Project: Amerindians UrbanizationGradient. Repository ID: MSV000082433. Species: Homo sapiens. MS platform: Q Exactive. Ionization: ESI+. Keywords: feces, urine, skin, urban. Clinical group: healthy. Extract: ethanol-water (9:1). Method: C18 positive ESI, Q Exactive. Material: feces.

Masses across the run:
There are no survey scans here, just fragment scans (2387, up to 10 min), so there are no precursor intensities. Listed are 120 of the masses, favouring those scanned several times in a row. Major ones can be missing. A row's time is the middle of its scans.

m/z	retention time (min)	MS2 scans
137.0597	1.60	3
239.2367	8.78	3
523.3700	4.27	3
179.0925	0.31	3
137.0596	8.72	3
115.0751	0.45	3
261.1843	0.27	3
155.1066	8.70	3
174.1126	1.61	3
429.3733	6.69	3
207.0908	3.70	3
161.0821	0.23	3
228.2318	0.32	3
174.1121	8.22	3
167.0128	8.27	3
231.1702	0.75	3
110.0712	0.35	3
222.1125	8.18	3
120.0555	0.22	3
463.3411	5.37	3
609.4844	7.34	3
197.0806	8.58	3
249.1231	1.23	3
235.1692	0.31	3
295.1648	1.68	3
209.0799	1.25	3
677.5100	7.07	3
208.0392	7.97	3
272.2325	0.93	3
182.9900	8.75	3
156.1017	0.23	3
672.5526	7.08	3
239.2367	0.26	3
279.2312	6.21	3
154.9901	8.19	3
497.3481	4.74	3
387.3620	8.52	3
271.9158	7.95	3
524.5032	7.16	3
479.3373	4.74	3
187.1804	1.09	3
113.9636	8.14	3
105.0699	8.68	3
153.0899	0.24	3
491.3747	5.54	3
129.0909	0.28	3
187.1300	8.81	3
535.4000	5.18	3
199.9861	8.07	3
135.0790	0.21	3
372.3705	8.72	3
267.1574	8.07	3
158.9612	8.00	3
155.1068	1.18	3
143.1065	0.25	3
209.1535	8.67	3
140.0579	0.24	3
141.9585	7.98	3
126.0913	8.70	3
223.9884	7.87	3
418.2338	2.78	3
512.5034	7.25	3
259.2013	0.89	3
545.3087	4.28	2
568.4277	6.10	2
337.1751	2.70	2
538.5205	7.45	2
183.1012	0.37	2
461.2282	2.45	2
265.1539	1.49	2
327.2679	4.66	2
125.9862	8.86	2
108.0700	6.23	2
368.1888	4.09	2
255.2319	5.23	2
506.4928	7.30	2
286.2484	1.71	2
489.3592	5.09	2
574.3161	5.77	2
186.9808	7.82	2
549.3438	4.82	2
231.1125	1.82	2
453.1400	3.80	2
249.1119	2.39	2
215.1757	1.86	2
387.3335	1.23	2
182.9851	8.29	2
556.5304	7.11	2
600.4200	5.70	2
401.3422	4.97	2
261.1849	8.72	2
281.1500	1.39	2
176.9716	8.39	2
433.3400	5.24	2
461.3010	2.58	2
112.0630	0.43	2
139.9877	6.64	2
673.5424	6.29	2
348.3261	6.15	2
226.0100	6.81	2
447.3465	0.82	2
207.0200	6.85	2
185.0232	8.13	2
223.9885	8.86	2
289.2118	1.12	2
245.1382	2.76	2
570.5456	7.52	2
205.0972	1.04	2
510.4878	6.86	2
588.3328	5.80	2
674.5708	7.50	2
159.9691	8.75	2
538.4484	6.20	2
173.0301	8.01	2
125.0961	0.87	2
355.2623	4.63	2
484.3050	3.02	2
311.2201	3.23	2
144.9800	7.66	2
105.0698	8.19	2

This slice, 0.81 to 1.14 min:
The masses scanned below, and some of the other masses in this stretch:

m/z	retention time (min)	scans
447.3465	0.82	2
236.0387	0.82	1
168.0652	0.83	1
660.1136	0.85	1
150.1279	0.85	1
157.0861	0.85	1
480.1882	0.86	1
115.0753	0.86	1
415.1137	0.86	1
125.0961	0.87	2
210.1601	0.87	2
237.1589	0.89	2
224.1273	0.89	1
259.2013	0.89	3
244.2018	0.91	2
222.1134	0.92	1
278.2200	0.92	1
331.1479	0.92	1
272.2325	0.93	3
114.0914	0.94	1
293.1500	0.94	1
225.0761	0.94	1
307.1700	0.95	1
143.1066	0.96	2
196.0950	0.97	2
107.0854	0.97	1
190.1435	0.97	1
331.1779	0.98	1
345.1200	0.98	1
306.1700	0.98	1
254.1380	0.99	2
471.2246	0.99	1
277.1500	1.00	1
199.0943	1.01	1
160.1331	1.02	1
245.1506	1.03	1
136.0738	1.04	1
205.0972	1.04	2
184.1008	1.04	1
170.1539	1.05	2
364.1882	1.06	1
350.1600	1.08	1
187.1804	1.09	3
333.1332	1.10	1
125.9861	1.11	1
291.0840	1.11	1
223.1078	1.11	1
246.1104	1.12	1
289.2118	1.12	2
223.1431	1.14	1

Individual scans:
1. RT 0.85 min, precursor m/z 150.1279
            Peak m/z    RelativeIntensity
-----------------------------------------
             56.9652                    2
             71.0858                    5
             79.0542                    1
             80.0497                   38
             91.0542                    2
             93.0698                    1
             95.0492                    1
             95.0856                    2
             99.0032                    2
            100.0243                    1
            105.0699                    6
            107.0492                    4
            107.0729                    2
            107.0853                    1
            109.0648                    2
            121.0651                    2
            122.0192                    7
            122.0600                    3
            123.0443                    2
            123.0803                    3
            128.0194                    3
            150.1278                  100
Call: The ion is C10H16N+.
Fragment ions: 71.0858 C5H11+ (loss of C5H5N); 80.0497 C5H6N+ (loss of C5H10); 91.0542 C7H7+ (loss of C3H9N); 95.0856 C7H11+ (loss of C3H5N); 105.0699 C8H9+ (loss of C2H7N); 150.1278 C10H16N+ precursor

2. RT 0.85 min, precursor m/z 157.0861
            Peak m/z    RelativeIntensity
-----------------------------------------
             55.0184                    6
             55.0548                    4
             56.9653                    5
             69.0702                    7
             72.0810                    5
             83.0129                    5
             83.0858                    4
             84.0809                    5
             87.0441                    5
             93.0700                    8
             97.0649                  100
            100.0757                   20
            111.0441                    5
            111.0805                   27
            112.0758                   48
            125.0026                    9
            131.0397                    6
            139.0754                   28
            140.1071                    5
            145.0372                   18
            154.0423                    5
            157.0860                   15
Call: C8H13O3+; most likely C8H12O3 as [M+H]+. No structure assigned.
Ranked candidates for C8H12O3 [M+H]+: 14% 6-(2-oxopropyl)oxan-2-one, CC(=O)CC1CCCC(=O)O1; 8% 5-butanoyloxolan-2-one, CCCC(=O)C1CCC(=O)O1; 4% 3-(3-oxobutyl)oxolan-2-one, CC(=O)CCC1CCOC1=O; 74% none of these
Fragment ions: 55.0184 C3H3O+; 55.0548 C4H7+; 69.0702 C5H9+ (loss of C3H4O3); 83.0129 C4H3O2+ (loss of C4H10O); 83.0858 C6H11+ (loss of C2H2O3); 87.0441 C4H7O2+ (loss of C4H6O); 93.0700 C7H9+ (loss of CH2O2 + H2O); 97.0649 C6H9O+ (loss of C2H4O2); 111.0441 C6H7O2+ (loss of C2H6O); 111.0805 C7H11O+ (loss of CH2O2); 139.0754 C8H11O2+ (loss of H2O); 157.0860 C8H13O3+ precursor

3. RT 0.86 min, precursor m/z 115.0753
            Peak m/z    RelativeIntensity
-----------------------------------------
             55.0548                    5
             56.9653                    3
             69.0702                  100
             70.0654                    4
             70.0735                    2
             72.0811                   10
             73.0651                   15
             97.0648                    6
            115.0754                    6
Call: C6H11O2+; most likely C6H10O2 as [M+H]+. No structure assigned. Likely class: Lactones.
Ranked candidates for C6H10O2 [M+H]+: 27% Caprolactone, O=C1CCCCCO1; 5% 5-Hexanolide, CC1CCCC(=O)O1; 4% Gamma-Caprolactone, CCC1CCC(=O)O1; 64% none of these
Fragment ions: 55.0548 C4H7+ (loss of C2H4O2); 69.0702 C5H9+ (loss of CH2O2); 73.0651 C4H9O+ (loss of C2H2O); 97.0648 C6H9O+ (loss of H2O); 115.0754 C6H11O2+ precursor

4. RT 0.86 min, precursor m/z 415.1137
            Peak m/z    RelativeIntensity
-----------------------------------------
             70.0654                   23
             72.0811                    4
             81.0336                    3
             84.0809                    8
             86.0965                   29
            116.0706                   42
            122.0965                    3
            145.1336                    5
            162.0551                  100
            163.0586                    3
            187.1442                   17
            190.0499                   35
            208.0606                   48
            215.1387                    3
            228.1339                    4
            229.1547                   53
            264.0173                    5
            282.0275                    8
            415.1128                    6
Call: Ion formula probably C20H19N2O8+. This scan alone may not settle the call.
Fragment ions: 70.0654 C4H8N+; 72.0811 C4H10N+; 84.0809 C5H10N+; 116.0706 C5H10NO2+; 162.0551 C9H8NO2+; 190.0499 C10H8NO3+; 208.0606 C10H10NO4+; 415.1128 C20H19N2O8+ precursor

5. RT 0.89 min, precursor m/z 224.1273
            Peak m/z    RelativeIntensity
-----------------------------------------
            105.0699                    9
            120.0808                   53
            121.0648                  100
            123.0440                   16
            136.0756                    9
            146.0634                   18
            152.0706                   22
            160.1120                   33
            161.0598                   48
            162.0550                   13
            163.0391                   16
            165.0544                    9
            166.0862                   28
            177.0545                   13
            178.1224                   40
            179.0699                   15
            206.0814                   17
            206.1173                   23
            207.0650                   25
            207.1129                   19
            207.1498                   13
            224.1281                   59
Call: Ion formula probably C12H18NO3+.
Fragment ions: 105.0699 C8H9+; 120.0808 C8H10N+; 121.0648 C8H9O+; 123.0440 C7H7O2+; 136.0756 C8H10NO+ (loss of C4H8O2); 152.0706 C8H10NO2+ (loss of C4H8O); 160.1120 C11H14N+ (loss of CH2O2 + H2O); 161.0598 C10H9O2+; 162.0550 C9H8NO2+; 165.0544 C9H9O3+ (loss of C3H9N); 166.0862 C9H12NO2+ (loss of C3H6O); 178.1224 C11H16NO+ (loss of CH2O2); 179.0699 C10H11O3+ (loss of C2H7N); 206.1173 C12H16NO2+ (loss of H2O); 224.1281 C12H18NO3+ precursor

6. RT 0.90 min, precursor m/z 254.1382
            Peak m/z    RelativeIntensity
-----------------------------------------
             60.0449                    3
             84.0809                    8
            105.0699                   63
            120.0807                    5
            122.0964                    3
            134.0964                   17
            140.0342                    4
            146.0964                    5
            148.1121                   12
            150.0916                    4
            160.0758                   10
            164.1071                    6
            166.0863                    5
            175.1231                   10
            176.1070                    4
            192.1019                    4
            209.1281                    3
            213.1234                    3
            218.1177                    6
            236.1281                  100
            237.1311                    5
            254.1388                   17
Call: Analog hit: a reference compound | OCC(O)C(O)C(O)CNCCc1ccccc1 | [M+H]+ | delta -2.0157 | -H2. That gives C13H19NO4 ([M+H]+). The formula is firmer than the structure.
Fragment ions: 105.0699 C8H9+; 120.0807 C8H10N+; 122.0964 C8H12N+; 134.0964 C9H12N+; 146.0964 C10H12N+; 148.1121 C10H14N+; 164.1071 C10H14NO+ (loss of C3H6O3); 218.1177 C13H16NO2+ (loss of 2 H2O); 236.1281 C13H18NO3+ (loss of H2O); 254.1388 C13H20NO4+ precursor

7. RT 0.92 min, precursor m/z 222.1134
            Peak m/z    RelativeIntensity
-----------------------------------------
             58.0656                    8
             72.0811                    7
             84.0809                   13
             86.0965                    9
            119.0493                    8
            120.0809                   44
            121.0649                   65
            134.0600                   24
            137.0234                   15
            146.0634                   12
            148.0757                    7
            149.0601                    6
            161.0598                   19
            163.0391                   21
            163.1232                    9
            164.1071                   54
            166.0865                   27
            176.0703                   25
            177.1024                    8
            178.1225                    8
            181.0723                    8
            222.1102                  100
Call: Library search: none. Formula candidates: C12H16NO3+, score 0.70. The first would be C12H15NO3 as [M+H]+. Under C12H16NO3+: assigned ions: 178.1225 C11H16NO+, 176.0703 C10H10NO2+, 166.0865 C9H12NO2+, 164.1071 C10H14NO+, 163.0391 C9H7O3+, 161.0598 C10H9O2+, 149.0601 C9H9O2+, 148.0757 C9H10NO+, 137.0234 C7H5O3+, 134.0600 C8H8NO+, 121.0649 C8H9O+, 120.0809 C8H10N+, 119.0493 C8H7O+, 86.0965 C5H12N+, 84.0809 C5H10N+, 72.0811 C4H10N+, 58.0656 C3H8N+. Losses from the precursor: C3H9N to 163.0391.

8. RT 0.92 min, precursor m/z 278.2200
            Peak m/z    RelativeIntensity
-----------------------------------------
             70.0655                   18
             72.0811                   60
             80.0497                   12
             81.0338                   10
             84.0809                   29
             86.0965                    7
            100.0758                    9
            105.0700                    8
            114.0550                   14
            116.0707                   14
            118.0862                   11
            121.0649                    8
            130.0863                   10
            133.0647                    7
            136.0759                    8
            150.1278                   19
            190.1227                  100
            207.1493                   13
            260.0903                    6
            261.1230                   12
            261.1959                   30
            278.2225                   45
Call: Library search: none. No confident formula. Small ions: 86.0965 C5H12N+, 84.0809 C5H10N+, 72.0811 C4H10N+, 70.0655 C4H8N+. Possible markers: 84.0809 (lysine or pipecolate immonium), 70.0655 (proline immonium).

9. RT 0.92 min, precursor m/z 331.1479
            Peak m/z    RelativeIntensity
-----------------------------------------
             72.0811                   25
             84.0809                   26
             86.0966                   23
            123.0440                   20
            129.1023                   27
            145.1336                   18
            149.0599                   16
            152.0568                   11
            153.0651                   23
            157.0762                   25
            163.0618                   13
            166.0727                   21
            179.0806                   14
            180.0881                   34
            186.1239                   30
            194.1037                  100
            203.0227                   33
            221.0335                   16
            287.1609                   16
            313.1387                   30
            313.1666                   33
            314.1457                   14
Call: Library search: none. No confident formula. Losses from the precursor: H2O to 313.1387. Small ions: 157.0762 C10H9N2+, 86.0966 C5H12N+, 84.0809 C5H10N+, 72.0811 C4H10N+. Possible markers: 86.0966 (leucine or isoleucine immonium), 84.0809 (lysine or pipecolate immonium).

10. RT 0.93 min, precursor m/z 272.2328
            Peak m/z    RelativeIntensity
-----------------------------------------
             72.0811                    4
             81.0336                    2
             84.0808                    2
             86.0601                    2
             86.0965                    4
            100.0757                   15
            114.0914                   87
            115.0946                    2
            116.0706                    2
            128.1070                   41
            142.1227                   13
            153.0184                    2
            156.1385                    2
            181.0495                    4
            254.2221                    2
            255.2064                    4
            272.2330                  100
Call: C14H30N3O2+; most likely C14H29N3O2 as [M+H]+. No structure assigned.
Fragment ions: 72.0811 C4H10N+; 86.0965 C5H12N+; 100.0757 C5H10NO+; 114.0914 C6H12NO+; 128.1070 C7H14NO+; 142.1227 C8H16NO+; 255.2064 C14H27N2O2+ (loss of NH3); 272.2330 C14H30N3O2+ precursor

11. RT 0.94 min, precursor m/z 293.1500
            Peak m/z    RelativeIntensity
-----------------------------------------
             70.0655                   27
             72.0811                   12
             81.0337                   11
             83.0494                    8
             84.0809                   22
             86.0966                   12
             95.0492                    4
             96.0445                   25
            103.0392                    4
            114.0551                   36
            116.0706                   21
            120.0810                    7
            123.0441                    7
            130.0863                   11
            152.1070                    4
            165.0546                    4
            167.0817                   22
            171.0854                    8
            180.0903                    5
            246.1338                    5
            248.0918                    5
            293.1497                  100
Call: Ion formula probably C15H21N2O4+. This scan alone may not settle the call.
Fragment ions: 70.0655 C4H8N+; 72.0811 C4H10N+; 81.0337 C5H5O+; 83.0494 C5H7O+; 84.0809 C5H10N+; 86.0966 C5H12N+; 95.0492 C6H7O+; 96.0445 C5H6NO+; 103.0392 C4H7O3+; 114.0551 C5H8NO2+; 116.0706 C5H10NO2+; 120.0810 C8H10N+; 123.0441 C7H7O2+; 130.0863 C6H12NO2+; 152.1070 C9H14NO+; 165.0546 C9H9O3+; 167.0817 C8H11N2O2+; 180.0903 C9H12N2O2+•; 248.0918 C13H14NO4+ (loss of C2H7N); 293.1497 C15H21N2O4+ precursor

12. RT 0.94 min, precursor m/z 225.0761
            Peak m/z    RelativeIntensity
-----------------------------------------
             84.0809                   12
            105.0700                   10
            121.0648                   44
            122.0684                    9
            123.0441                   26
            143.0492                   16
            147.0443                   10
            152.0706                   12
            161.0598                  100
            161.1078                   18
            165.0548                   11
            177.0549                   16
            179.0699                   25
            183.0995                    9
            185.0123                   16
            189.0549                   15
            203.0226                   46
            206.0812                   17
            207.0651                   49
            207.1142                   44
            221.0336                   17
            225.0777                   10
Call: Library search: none. No confident formula. Losses from the precursor: H2O to 207.0651, 2 H2O to 189.0549, CH2O2 to 179.0699, CH2O2 + H2O to 161.0598. Small ions: 105.0700 C8H9+.

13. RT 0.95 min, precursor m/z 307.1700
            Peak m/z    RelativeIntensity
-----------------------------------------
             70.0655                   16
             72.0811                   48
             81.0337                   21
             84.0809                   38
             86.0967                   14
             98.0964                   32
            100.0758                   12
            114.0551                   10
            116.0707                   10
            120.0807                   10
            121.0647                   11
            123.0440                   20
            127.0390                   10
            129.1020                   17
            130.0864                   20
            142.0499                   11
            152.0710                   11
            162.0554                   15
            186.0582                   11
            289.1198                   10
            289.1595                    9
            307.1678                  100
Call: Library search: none. Formula candidates: C13H27N2O4S+, score 0.30. Losses from the precursor: H2O to 289.1595. Small ions: 120.0807 C8H10N+, 116.0707 C5H10NO2+, 114.0551 C5H8NO2+, 98.0964 C6H12N+, 86.0967 C5H12N+, 84.0809 C5H10N+, 81.0337 C5H5O+, 72.0811 C4H10N+, 70.0655 C4H8N+. Possible markers: 120.0807 (phenylalanine immonium), 86.0967 (leucine or isoleucine immonium), 84.0809 (lysine or pipecolate immonium).

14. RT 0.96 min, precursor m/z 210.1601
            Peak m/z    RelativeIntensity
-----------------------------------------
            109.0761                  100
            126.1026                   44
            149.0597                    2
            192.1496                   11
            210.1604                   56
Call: C11H20N3O+; most likely C11H19N3O as [M+H]+. No structure assigned.
Fragment ions: 109.0761 C6H9N2+; 126.1026 C6H12N3+ (loss of C5H8O); 192.1496 C11H18N3+ (loss of H2O); 210.1604 C11H20N3O+ precursor

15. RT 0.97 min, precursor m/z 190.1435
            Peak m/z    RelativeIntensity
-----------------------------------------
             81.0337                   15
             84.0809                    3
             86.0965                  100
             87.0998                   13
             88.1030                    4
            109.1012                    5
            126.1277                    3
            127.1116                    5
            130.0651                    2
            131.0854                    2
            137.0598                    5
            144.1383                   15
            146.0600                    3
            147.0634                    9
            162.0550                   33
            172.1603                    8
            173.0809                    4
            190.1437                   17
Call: C9H20NO3+; most likely C9H19NO3 as [M+H]+. No structure assigned. Likely class: Carboxylic acids and derivatives.
Fragment ions: 81.0337 C5H5O+; 86.0965 C5H12N+; 109.1012 C8H13+; 127.1116 C8H15O+ (loss of CH5NO2); 144.1383 C8H18NO+ (loss of CH2O2); 190.1437 C9H20NO3+ precursor

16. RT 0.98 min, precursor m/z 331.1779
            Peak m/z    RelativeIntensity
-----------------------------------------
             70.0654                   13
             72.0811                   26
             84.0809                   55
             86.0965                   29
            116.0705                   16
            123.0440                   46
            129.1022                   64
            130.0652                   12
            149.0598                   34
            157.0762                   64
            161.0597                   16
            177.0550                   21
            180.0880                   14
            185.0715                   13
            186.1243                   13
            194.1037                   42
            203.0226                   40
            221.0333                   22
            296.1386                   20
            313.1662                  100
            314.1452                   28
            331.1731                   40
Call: C17H23N4O3+; most likely C17H22N4O3 as [M+H]+. No structure assigned.
Ranked candidates for C17H22N4O3 [M+H]+: 12% NCCCCC1NC(=O)C2CC3(O)c4ccccc4NC3N2C1=O (in silico); 88% none of these
Fragment ions: 70.0654 C4H8N+; 72.0811 C4H10N+; 84.0809 C5H10N+; 86.0965 C5H12N+; 116.0705 C5H10NO2+; 123.0440 C7H7O2+; 129.1022 C6H13N2O+; 130.0652 C9H8N+; 149.0598 C9H9O2+; 157.0762 C10H9N2+; 161.0597 C10H9O2+; 177.0550 C10H9O3+; 185.0715 C11H9N2O+; 186.1243 C8H16N3O2+; 296.1386 C17H18N3O2+ (loss of H2O + NH3); 313.1662 C17H21N4O2+ (loss of H2O); 331.1731 C17H23N4O3+ precursor

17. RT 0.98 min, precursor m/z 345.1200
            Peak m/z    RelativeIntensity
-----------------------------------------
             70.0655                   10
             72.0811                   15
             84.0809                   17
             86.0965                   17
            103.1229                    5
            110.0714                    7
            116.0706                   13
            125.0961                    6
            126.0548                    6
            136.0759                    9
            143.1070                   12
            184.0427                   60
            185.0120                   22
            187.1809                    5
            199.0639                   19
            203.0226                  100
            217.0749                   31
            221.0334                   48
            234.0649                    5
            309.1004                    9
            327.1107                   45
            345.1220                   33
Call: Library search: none. Formula candidates: C14H22N2O6P+, score 0.57. The first would be C14H21N2O6P as [M+H]+. Under C14H22N2O6P+: assigned product ions: 327.1107 C14H20N2O5P+, 309.1004 C14H18N2O4P+, 221.0334 C6H10N2O5P+, 217.0749 C8H14N2O3P+, 203.0226 C6H8N2O4P+, 185.0120 C6H6N2O3P+, 143.1070 C8H15O2+, 136.0759 C8H10NO+, 126.0548 C6H8NO2+, 125.0961 C8H13O+, 116.0706 C5H10NO2+, 103.1229 C5H15N2+, 86.0965 C5H12N+, 84.0809 C5H10N+, 72.0811 C4H10N+, 70.0655 C4H8N+. Losses from the precursor: H2O to 327.1107.

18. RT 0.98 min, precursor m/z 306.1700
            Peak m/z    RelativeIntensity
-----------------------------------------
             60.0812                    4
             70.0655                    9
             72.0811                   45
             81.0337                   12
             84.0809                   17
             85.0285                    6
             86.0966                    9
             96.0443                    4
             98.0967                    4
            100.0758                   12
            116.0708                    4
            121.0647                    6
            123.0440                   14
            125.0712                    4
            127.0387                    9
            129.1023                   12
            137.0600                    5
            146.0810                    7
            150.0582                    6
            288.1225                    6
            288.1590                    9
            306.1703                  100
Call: Ion formula probably C17H24NO4+.
Fragment ions: 60.0812 C3H10N+; 70.0655 C4H8N+; 72.0811 C4H10N+; 81.0337 C5H5O+; 84.0809 C5H10N+; 85.0285 C4H5O2+; 86.0966 C5H12N+; 96.0443 C5H6NO+; 98.0967 C6H12N+; 100.0758 C5H10NO+; 116.0708 C5H10NO2+; 121.0647 C8H9O+; 123.0440 C7H7O2+; 127.0387 C6H7O3+; 137.0600 C8H9O2+; 146.0810 C6H12NO3+; 288.1590 C17H22NO3+ (loss of H2O); 306.1703 C17H24NO4+ precursor

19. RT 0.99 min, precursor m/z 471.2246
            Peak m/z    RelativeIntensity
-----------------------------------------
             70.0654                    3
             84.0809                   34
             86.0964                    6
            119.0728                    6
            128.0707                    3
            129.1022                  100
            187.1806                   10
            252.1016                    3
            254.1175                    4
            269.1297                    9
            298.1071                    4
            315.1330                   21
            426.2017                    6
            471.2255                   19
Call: C24H31N4O6+; most likely C24H30N4O6 as [M+H]+. No structure assigned. Likely class: Carboxylic acids and derivatives.
Fragment ions: 84.0809 C5H10N+; 86.0964 C5H12N+; 129.1022 C6H13N2O+; 187.1806 C10H23N2O+; 254.1175 C16H16NO2+; 269.1297 C16H17N2O2+; 315.1330 C17H19N2O4+; 426.2017 C23H28N3O5+ (loss of CH3NO); 471.2255 C24H31N4O6+ precursor

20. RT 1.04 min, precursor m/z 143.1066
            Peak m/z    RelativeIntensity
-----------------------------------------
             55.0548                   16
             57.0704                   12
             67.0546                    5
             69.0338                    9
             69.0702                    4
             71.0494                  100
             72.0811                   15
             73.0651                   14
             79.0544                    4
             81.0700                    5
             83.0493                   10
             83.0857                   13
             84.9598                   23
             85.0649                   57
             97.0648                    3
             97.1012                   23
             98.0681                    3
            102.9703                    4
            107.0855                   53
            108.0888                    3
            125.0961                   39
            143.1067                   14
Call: C8H15O2+; most likely C8H14O2 as [M+H]+. No structure assigned.
Fragment ions: 55.0548 C4H7+ (loss of C4H8O2); 57.0704 C4H9+ (loss of C4H6O2); 67.0546 C5H7+ (loss of C3H8O2); 69.0338 C4H5O+ (loss of C4H10O); 71.0494 C4H7O+ (loss of C4H8O); 73.0651 C4H9O+ (loss of C4H6O); 79.0544 C6H7+; 81.0700 C6H9+ (loss of C2H6O2); 83.0493 C5H7O+ (loss of C3H8O); 83.0857 C6H11+ (loss of C2H4O2); 85.0649 C5H9O+ (loss of C3H6O); 97.1012 C7H13+ (loss of CH2O2); 107.0855 C8H11+ (loss of 2 H2O); 125.0961 C8H13O+ (loss of H2O); 143.1067 C8H15O2+ precursor

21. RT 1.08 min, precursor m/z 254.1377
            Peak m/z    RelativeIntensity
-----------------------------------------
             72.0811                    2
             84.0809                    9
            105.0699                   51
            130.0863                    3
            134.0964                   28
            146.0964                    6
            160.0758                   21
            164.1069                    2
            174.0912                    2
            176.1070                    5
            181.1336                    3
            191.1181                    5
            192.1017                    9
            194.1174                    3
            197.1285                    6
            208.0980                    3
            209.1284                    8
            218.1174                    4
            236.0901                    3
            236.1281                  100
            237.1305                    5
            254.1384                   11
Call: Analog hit: a known compound | OCC(O)C(O)C(O)CNCCc1ccccc1 | [M+H]+ | delta -2.0157 | -H2. So [M+H]+ of C13H19NO4. The link is tentative.
Fragment ions: 105.0699 C8H9+; 134.0964 C9H12N+; 146.0964 C10H12N+; 164.1069 C10H14NO+ (loss of C3H6O3); 218.1174 C13H16NO2+ (loss of 2 H2O); 236.1281 C13H18NO3+ (loss of H2O); 254.1384 C13H20NO4+ precursor

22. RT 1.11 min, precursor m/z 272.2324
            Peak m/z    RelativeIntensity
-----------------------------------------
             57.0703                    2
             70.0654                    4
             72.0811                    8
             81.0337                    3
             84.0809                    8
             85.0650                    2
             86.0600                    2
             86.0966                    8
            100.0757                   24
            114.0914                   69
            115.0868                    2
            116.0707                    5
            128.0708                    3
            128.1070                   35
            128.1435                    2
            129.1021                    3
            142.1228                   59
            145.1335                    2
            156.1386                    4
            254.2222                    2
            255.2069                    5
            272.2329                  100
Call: The ion is C14H30N3O2+.
Fragment ions: 70.0654 C4H8N+; 72.0811 C4H10N+; 81.0337 C5H5O+; 84.0809 C5H10N+; 86.0966 C5H12N+; 100.0757 C5H10NO+; 114.0914 C6H12NO+; 116.0707 C5H10NO2+; 128.1070 C7H14NO+; 129.1021 C6H13N2O+; 142.1228 C8H16NO+; 156.1386 C9H18NO+; 255.2069 C14H27N2O2+ (loss of NH3); 272.2329 C14H30N3O2+ precursor

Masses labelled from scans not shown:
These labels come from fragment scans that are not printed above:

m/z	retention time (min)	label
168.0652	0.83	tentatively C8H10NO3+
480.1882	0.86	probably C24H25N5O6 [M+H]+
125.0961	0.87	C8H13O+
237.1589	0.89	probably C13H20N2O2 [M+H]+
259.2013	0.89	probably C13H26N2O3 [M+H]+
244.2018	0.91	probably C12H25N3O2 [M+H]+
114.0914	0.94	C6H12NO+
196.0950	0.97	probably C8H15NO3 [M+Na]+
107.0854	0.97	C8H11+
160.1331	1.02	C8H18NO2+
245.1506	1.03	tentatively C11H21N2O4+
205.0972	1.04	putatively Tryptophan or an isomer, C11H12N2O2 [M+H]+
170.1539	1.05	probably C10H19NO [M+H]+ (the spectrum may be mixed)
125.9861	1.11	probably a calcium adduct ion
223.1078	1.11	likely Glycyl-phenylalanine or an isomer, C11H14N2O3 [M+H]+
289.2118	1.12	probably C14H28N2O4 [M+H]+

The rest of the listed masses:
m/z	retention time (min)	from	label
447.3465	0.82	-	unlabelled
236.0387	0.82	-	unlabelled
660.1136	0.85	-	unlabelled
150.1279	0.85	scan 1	C10H16N+
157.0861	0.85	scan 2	probably C8H12O3 [M+H]+
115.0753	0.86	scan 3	probably C6H10O2 [M+H]+
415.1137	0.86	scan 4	tentatively C20H19N2O8+
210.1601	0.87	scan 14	probably C11H19N3O [M+H]+
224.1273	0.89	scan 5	tentatively C12H18NO3+
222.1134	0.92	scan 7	unlabelled
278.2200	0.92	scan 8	unlabelled
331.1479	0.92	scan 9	unlabelled
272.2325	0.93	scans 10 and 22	probably C14H29N3O2 [M+H]+
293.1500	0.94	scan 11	tentatively C15H21N2O4+
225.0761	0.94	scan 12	unlabelled
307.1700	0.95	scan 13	unlabelled
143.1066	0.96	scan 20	probably C8H14O2 [M+H]+
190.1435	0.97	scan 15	probably C9H19NO3 [M+H]+
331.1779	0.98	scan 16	probably C17H22N4O3 [M+H]+
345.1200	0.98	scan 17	unlabelled
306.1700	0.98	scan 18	tentatively C17H24NO4+
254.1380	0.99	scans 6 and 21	probably C13H19NO4 [M+H]+
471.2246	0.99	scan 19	probably C24H30N4O6 [M+H]+
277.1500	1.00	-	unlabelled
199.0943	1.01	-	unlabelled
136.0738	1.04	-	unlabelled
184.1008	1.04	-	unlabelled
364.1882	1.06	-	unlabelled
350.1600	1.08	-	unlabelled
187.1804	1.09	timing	probably [M+NH4]+ of the molecule that gives 170.1539 (C10H19NO)
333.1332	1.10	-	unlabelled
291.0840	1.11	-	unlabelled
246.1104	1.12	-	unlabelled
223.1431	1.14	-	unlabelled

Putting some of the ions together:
- At 1.05 min, 2 masses probably come from one molecule, C10H19NO: 170.1539 [M+H]+ and 187.1804 [M+NH4]+.